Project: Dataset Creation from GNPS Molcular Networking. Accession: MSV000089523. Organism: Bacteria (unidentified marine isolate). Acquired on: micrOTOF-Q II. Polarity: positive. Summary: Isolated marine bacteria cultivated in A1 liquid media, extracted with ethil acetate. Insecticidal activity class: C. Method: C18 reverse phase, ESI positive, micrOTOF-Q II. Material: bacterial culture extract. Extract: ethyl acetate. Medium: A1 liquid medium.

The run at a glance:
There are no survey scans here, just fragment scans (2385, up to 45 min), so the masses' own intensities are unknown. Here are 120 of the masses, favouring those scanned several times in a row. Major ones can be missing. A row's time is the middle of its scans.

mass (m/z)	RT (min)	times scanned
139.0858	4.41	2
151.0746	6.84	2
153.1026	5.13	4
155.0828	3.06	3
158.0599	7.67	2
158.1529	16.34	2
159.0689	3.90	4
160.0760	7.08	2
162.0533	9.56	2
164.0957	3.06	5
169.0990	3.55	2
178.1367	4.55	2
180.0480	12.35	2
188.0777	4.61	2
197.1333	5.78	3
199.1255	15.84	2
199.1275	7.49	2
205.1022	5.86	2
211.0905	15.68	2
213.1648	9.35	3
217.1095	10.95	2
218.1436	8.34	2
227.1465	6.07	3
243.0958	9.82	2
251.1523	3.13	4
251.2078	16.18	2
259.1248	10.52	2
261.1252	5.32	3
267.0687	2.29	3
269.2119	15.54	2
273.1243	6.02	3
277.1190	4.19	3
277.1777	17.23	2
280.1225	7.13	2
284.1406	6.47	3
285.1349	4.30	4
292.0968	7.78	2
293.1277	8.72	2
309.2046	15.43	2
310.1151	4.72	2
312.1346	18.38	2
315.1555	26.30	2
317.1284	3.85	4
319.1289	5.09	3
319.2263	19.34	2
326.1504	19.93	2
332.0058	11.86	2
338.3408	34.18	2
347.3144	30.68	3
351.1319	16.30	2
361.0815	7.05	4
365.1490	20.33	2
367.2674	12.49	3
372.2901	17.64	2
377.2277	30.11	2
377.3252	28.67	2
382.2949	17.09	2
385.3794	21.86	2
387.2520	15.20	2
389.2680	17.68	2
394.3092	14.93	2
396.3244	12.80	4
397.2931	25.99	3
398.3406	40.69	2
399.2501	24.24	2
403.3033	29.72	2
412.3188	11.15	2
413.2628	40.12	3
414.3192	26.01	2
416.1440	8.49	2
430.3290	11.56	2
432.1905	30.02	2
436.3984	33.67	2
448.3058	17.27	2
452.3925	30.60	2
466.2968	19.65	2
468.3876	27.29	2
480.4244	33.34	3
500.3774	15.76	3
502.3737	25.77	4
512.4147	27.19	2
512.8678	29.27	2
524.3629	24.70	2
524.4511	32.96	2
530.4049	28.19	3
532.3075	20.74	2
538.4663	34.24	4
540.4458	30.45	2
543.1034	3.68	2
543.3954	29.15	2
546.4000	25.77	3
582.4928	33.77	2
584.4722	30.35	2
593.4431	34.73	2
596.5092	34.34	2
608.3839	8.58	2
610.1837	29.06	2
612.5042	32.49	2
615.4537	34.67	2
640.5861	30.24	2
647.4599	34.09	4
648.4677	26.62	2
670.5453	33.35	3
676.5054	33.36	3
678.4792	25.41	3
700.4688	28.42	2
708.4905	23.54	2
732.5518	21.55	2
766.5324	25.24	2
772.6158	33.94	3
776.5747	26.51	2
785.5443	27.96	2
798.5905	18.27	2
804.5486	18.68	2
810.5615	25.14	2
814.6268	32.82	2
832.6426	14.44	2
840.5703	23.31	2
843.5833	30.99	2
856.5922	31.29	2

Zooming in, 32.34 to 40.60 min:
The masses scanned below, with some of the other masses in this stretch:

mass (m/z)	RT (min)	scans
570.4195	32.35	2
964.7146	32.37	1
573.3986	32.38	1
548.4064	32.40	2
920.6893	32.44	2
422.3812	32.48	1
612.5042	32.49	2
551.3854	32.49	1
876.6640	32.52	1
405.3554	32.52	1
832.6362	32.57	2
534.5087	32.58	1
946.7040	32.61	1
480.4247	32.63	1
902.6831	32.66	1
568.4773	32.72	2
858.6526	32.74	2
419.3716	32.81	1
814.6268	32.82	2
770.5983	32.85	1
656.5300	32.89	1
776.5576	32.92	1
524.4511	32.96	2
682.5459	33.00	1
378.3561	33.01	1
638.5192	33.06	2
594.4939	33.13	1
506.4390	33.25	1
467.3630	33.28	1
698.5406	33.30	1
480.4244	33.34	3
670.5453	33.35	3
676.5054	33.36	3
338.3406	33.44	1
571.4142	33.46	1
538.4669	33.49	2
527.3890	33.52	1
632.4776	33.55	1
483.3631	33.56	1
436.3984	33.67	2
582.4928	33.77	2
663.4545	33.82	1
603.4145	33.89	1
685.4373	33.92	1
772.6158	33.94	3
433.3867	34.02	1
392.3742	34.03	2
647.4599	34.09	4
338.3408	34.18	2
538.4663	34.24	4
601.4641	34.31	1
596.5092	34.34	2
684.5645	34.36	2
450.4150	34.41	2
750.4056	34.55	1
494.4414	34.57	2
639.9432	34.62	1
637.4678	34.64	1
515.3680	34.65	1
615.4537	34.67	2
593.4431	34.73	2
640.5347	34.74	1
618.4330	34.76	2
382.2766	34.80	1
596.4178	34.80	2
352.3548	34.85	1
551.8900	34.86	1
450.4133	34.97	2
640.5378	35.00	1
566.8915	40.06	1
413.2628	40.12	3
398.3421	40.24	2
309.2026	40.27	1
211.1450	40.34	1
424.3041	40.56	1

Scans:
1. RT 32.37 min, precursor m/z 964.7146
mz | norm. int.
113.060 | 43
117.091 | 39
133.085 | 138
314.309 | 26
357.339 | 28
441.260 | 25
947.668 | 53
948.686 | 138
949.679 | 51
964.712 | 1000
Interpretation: Small ions: 113.060 C6H9O2+.

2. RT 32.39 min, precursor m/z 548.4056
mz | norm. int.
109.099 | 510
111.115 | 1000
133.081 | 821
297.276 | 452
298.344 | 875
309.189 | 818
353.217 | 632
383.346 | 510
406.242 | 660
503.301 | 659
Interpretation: Ion formula probably C29H59NO6P+. Much of the strong signal is not assigned to this ion.

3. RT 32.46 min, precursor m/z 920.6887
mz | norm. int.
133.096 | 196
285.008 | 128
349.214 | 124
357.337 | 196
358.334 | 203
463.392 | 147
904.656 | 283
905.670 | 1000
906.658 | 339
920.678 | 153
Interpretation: Small ions: 133.096 C5H13N2O2+.

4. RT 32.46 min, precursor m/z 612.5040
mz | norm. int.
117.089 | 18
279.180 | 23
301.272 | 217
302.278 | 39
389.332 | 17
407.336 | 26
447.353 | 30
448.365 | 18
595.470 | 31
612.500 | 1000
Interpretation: Ion formula probably C32H70NO9+.
Assigned peaks:
612.500: C32H70NO9+ precursor
407.336: C22H47O6+
301.272: C18H37O3+
279.180: C13H27O6+

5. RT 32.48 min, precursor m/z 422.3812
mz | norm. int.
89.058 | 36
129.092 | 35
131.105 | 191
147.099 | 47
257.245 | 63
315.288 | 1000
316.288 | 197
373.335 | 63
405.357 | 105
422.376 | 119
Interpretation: C23H52NO5+; most likely C23H48O5 as [M+NH4]+. No structure assigned. Much of the strong signal is not assigned to this ion.

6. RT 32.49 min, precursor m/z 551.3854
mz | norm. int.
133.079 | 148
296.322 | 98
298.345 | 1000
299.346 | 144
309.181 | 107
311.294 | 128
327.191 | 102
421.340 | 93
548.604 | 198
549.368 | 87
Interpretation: Ranked ion formulas (unconfirmed): C34H51N2O4+ 0.10.

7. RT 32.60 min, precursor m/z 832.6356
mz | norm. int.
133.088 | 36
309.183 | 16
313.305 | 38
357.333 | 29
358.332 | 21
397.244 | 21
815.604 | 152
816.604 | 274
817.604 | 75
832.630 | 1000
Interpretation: Ion formula probably C42H90NO14+.
Assigned peaks:
832.630: C42H90NO14+ precursor
816.604: C41H86NO14+ loss of CH4
815.604: C42H87O14+ loss of NH3
358.332: C21H44NO3+
357.333: C22H45O3+
309.183: C21H25O2+

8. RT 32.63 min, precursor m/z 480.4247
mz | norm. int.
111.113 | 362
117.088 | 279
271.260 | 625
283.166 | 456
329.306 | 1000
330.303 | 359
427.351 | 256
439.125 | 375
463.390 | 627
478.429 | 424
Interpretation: No confident match or formula.

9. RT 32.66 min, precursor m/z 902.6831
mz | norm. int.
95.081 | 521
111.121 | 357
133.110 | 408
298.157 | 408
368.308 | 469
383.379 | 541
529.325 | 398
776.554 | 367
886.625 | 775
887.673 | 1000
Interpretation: Ion formula probably C50H97NO10P+. Much of the strong signal is not assigned to this ion.

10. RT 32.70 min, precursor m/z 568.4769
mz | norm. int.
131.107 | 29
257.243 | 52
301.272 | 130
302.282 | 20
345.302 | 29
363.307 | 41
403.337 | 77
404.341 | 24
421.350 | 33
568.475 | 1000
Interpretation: C30H66NO8+; most likely C30H62O8 as [M+NH4]+. No structure assigned. Likely class: Organooxygen compounds.
Assigned peaks:
568.475: C30H66NO8+ precursor
421.350: C23H49O6+ loss of C7H17NO2
363.307: C20H43O5+
302.282: C21H36N+
301.272: C18H37O3+
131.107: C7H15O2+

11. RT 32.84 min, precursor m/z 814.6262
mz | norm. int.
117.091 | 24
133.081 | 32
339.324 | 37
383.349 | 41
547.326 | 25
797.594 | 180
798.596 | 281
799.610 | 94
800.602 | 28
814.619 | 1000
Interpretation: Precursor loses NH3 to 797.594. Small ions: 117.091 C6H13O2+.

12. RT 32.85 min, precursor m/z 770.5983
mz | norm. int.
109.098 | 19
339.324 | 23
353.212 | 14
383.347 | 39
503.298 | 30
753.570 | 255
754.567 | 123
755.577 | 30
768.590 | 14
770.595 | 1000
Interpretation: Ion formula probably C40H84NO12+.
Assigned peaks:
770.595: C40H84NO12+ precursor
754.567: C39H80NO12+ loss of CH4
753.570: C40H81O12+ loss of NH3
383.347: C24H47O3+
339.324: C22H43O2+

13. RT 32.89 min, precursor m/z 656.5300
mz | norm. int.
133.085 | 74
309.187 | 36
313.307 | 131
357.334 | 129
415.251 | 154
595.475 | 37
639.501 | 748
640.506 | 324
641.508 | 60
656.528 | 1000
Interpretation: Tentatively CCCCCCCCCCCCCCCCOCCOCCOCCOCCOCCOCCOCCOCCOCCO or a related isomer (C34H70O10, [M+NH4]+). Likely class: Organooxygen compounds.
Assigned peaks:
656.528: C34H74NO10+ precursor
639.501: C34H71O10+ loss of NH3
595.475: C32H67O9+ loss of C2H7NO
415.251: C18H39O10+
357.334: C22H45O3+
313.307: C20H41O2+
309.187: C14H29O7+

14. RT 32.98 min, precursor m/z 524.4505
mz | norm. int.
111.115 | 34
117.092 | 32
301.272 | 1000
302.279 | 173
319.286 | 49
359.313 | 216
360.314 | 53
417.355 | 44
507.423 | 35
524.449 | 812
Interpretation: Ion formula probably C28H62NO7+. Much of the strong signal is not assigned to this ion.

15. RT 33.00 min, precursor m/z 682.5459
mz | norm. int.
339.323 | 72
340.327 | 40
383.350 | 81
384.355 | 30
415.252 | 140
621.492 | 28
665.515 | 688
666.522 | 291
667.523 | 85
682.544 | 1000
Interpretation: C36H76NO10+; most likely C36H72O10 as [M+NH4]+. No structure assigned.
Ranked candidates for C36H72O10 [M+NH4]+:
CCCCCCCCC=CCCCCCCCCOCCOCCOCCOCCOCCOCCOCCOCCOCCO 45%
CCCCCCCCCCCCCCCCCCCC(=O)OCCOCCOCCOCCOCCOCCOCCOCCO (in silico) 4%
something else 51%
Assigned peaks:
682.544: C36H76NO10+ precursor
665.515: C36H73O10+ loss of NH3
621.492: C34H69O9+ loss of C2H7NO
415.252: C18H39O10+
339.323: C22H43O2+

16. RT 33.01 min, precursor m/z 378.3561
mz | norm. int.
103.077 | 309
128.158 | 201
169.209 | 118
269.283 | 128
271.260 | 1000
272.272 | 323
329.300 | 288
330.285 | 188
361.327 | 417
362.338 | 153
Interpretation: Ion formula probably C21H48NO4+. A better scan would help confirm this. Much of the strong signal is not assigned to this ion.

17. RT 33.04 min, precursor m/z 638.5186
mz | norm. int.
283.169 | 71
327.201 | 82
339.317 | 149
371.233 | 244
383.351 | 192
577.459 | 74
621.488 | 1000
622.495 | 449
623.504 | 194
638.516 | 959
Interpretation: C34H72NO9+; most likely C34H68O9 as [M+NH4]+. No structure assigned.
Ranked candidates for C34H68O9 [M+NH4]+:
CCCCCCCCC=CCCCCCCCCOCCOCCOCCOCCOCCOCCOCCOCCO 40%
something else 60%
Assigned peaks:
638.516: C34H72NO9+ precursor
621.488: C34H69O9+ loss of NH3
327.201: C14H31O8+
283.169: C19H23O2+

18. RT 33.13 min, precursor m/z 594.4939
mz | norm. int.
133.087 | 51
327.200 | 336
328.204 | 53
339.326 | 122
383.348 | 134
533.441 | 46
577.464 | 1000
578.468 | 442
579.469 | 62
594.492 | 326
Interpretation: Tentatively CCCCCCCCC=CCCCCCCCCOCCOCCOCCOCCOCCOCCOCCO or a related isomer (C32H64O8, [M+NH4]+).
Assigned peaks:
594.492: C32H68NO8+ precursor
577.464: C32H65O8+ loss of NH3
533.441: C30H61O7+ loss of C2H7NO
327.200: C14H31O8+

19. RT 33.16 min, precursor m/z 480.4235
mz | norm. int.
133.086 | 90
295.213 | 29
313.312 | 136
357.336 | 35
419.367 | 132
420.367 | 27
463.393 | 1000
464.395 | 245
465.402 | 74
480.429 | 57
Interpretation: Ion formula probably C26H58NO6+. A better scan would help confirm this.

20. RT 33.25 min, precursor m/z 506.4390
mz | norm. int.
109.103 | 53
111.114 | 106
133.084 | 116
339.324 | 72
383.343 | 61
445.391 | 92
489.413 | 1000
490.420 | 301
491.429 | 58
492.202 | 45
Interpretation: Precursor loses NH3 to 489.413. Ranked ion formulas (unconfirmed): C28H60NO6+ 0.15.

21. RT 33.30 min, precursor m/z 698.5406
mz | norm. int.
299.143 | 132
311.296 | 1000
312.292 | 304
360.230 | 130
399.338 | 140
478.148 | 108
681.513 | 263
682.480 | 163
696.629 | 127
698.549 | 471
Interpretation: Ion formula probably C36H76NO11+.

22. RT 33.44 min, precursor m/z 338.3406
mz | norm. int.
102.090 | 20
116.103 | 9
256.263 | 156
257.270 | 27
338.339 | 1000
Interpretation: Likely N-cyclohexylhexadecanamide, CCCCCCCCCCCCCCCC(=O)NC1CCCCC1 or a close isomer (C22H43NO, [M+H]+).
Assigned peaks:
338.339: C22H44NO+ precursor
256.263: C16H34NO+ loss of C6H10
102.090: C5H12NO+

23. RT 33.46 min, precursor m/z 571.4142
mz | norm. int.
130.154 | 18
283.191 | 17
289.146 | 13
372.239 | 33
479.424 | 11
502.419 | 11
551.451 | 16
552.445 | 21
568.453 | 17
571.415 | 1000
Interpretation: Ion formula probably C30H60NaO8+. Another ion of the same compound would help confirm this.

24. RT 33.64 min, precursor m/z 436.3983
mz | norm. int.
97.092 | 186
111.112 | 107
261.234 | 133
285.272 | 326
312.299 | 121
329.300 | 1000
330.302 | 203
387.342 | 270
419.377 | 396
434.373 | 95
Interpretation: Ion formula probably C24H54NO5+. A better scan would help confirm this. Much of the strong signal is not assigned to this ion.

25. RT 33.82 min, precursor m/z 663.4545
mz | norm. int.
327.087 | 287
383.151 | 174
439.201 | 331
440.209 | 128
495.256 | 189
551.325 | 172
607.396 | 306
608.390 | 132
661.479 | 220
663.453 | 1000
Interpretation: Ion formula C42H64O4P+; adduct and structure open. A better scan would help confirm this.

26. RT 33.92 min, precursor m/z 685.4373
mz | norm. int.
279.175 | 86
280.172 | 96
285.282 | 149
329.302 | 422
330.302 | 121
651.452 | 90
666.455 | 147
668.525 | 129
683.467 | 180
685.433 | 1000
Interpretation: Ion formula C42H63NaO4P+; adduct and structure open. Another ion of the same compound would help confirm this.

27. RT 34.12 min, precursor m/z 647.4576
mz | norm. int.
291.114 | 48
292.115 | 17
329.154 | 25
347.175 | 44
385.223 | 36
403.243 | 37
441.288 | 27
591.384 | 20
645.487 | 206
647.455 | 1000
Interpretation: Ion formula probably C42H64O3P+.

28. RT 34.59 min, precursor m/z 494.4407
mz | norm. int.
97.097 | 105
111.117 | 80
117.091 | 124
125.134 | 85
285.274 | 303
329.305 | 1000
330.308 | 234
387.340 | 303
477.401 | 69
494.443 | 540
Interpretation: Small ions: 117.091 C6H13O2+, 111.117 C8H15+.

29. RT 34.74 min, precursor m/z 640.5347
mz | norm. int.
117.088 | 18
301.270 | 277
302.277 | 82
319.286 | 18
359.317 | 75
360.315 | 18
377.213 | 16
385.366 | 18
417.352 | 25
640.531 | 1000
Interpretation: Ion formula probably C34H74NO9+.
Assigned peaks:
640.531: C34H74NO9+ precursor
301.270: C18H37O3+

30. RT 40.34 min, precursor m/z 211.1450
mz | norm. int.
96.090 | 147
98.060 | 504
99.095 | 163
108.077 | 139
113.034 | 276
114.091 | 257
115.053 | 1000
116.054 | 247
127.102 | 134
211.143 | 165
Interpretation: Ranked ion formulas (unconfirmed): C11H19N2O2+ 0.29.

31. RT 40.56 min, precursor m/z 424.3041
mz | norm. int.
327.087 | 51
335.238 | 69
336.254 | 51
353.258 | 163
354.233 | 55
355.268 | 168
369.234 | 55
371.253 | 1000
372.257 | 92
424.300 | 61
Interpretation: Ion formula probably C24H42NO5+. This spectrum alone may not be enough to confirm it. Much of the strong signal is not assigned to this ion.

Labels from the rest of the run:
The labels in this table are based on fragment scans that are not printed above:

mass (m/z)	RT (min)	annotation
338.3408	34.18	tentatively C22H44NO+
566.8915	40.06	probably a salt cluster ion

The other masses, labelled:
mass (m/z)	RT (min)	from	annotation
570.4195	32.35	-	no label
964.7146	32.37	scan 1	no label
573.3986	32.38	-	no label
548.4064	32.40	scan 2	tentatively C29H59NO6P+ (the spectrum may be mixed)
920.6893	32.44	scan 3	no label
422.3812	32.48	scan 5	probably C23H48O5 [M+NH4]+ (the spectrum may be mixed), in a PEG-type series, so probably a contaminant
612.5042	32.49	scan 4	tentatively C32H70NO9+, in a PEG-type series, so probably a contaminant
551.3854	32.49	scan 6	no label
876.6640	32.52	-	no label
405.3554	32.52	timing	probably [M+H]+ of the molecule that gives 422.3812 (C23H48O5), in a PEG-type series, so probably a contaminant
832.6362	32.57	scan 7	tentatively C42H90NO14+
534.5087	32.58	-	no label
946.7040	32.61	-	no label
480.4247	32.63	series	likely an ethoxylated polymer, one of a series 44.026 Da apart in neutral mass
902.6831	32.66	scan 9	tentatively C50H97NO10P+ (the spectrum may be mixed)
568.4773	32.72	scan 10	probably C30H62O8 [M+NH4]+, in a PEG-type series, so probably a contaminant
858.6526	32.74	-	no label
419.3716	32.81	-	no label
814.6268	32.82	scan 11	no label
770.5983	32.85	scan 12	tentatively C40H84NO12+
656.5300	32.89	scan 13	tentatively CCCCCCCCCCCCCCCCOCCOCCOCCOCCOCCOCCOCCOCCOCCO or an isomer, C34H70O10 [M+NH4]+, usually a lab contaminant
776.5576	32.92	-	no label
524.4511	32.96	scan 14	tentatively C28H62NO7+ (the spectrum may be mixed), in a PEG-type series, so probably a contaminant
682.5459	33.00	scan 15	probably C36H72O10 [M+NH4]+, in a PEG-type series, so probably a contaminant
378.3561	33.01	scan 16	tentatively C21H48NO4+ (the spectrum may be mixed), in a PEG-type series, so probably a contaminant
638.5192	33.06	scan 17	probably C34H68O9 [M+NH4]+, in a PEG-type series, so probably a contaminant
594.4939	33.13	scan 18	tentatively CCCCCCCCC=CCCCCCCCCOCCOCCOCCOCCOCCOCCOCCO or an isomer, C32H64O8 [M+NH4]+, usually a lab contaminant
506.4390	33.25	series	likely an ethoxylated polymer, one of a series 44.026 Da apart in neutral mass
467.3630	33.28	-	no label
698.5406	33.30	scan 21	tentatively C36H76NO11+
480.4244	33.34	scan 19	tentatively C26H58NO6+, in a PEG-type series, so probably a contaminant
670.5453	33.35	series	likely an ethoxylated polymer, one of a series 44.026 Da apart in neutral mass
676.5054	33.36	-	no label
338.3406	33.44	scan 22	likely N-cyclohexylhexadecanamide or an isomer, C22H43NO [M+H]+, usually a lab contaminant
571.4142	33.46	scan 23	tentatively C30H60NaO8+
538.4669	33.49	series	likely an ethoxylated polymer, one of a series 44.026 Da apart in neutral mass
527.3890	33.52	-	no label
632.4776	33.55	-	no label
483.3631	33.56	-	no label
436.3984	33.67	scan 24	tentatively C24H54NO5+ (the spectrum may be mixed), in a PEG-type series, so probably a contaminant
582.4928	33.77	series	likely an ethoxylated polymer, one of a series 44.026 Da apart in neutral mass
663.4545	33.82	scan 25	probably C42H64O4P+
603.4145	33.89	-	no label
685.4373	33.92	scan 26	probably C42H63NaO4P+
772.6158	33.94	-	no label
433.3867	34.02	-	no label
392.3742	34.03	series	likely an ethoxylated polymer, one of a series 44.026 Da apart in neutral mass
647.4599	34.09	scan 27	tentatively C42H64O3P+
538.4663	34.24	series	likely an ethoxylated polymer, one of a series 44.026 Da apart in neutral mass
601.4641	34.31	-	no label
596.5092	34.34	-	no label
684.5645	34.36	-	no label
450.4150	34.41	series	likely an ethoxylated polymer, one of a series 44.026 Da apart in neutral mass
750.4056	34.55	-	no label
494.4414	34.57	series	likely an ethoxylated polymer, one of a series 44.026 Da apart in neutral mass
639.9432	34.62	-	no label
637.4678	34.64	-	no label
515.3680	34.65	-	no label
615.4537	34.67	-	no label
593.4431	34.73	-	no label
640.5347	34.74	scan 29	tentatively C34H74NO9+
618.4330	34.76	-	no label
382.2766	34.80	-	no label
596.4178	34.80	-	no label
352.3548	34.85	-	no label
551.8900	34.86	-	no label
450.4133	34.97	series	likely an ethoxylated polymer, one of a series 44.026 Da apart in neutral mass
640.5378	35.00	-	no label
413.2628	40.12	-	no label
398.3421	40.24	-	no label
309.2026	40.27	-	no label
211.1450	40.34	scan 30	no label
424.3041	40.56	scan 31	tentatively C24H42NO5+ (the spectrum may be mixed)

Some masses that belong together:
- At 32.48 min, 2 masses probably come from one molecule, C23H48O5, in a PEG-type series, so probably a contaminant: 422.3812 [M+NH4]+ and 405.3554 [M+H]+.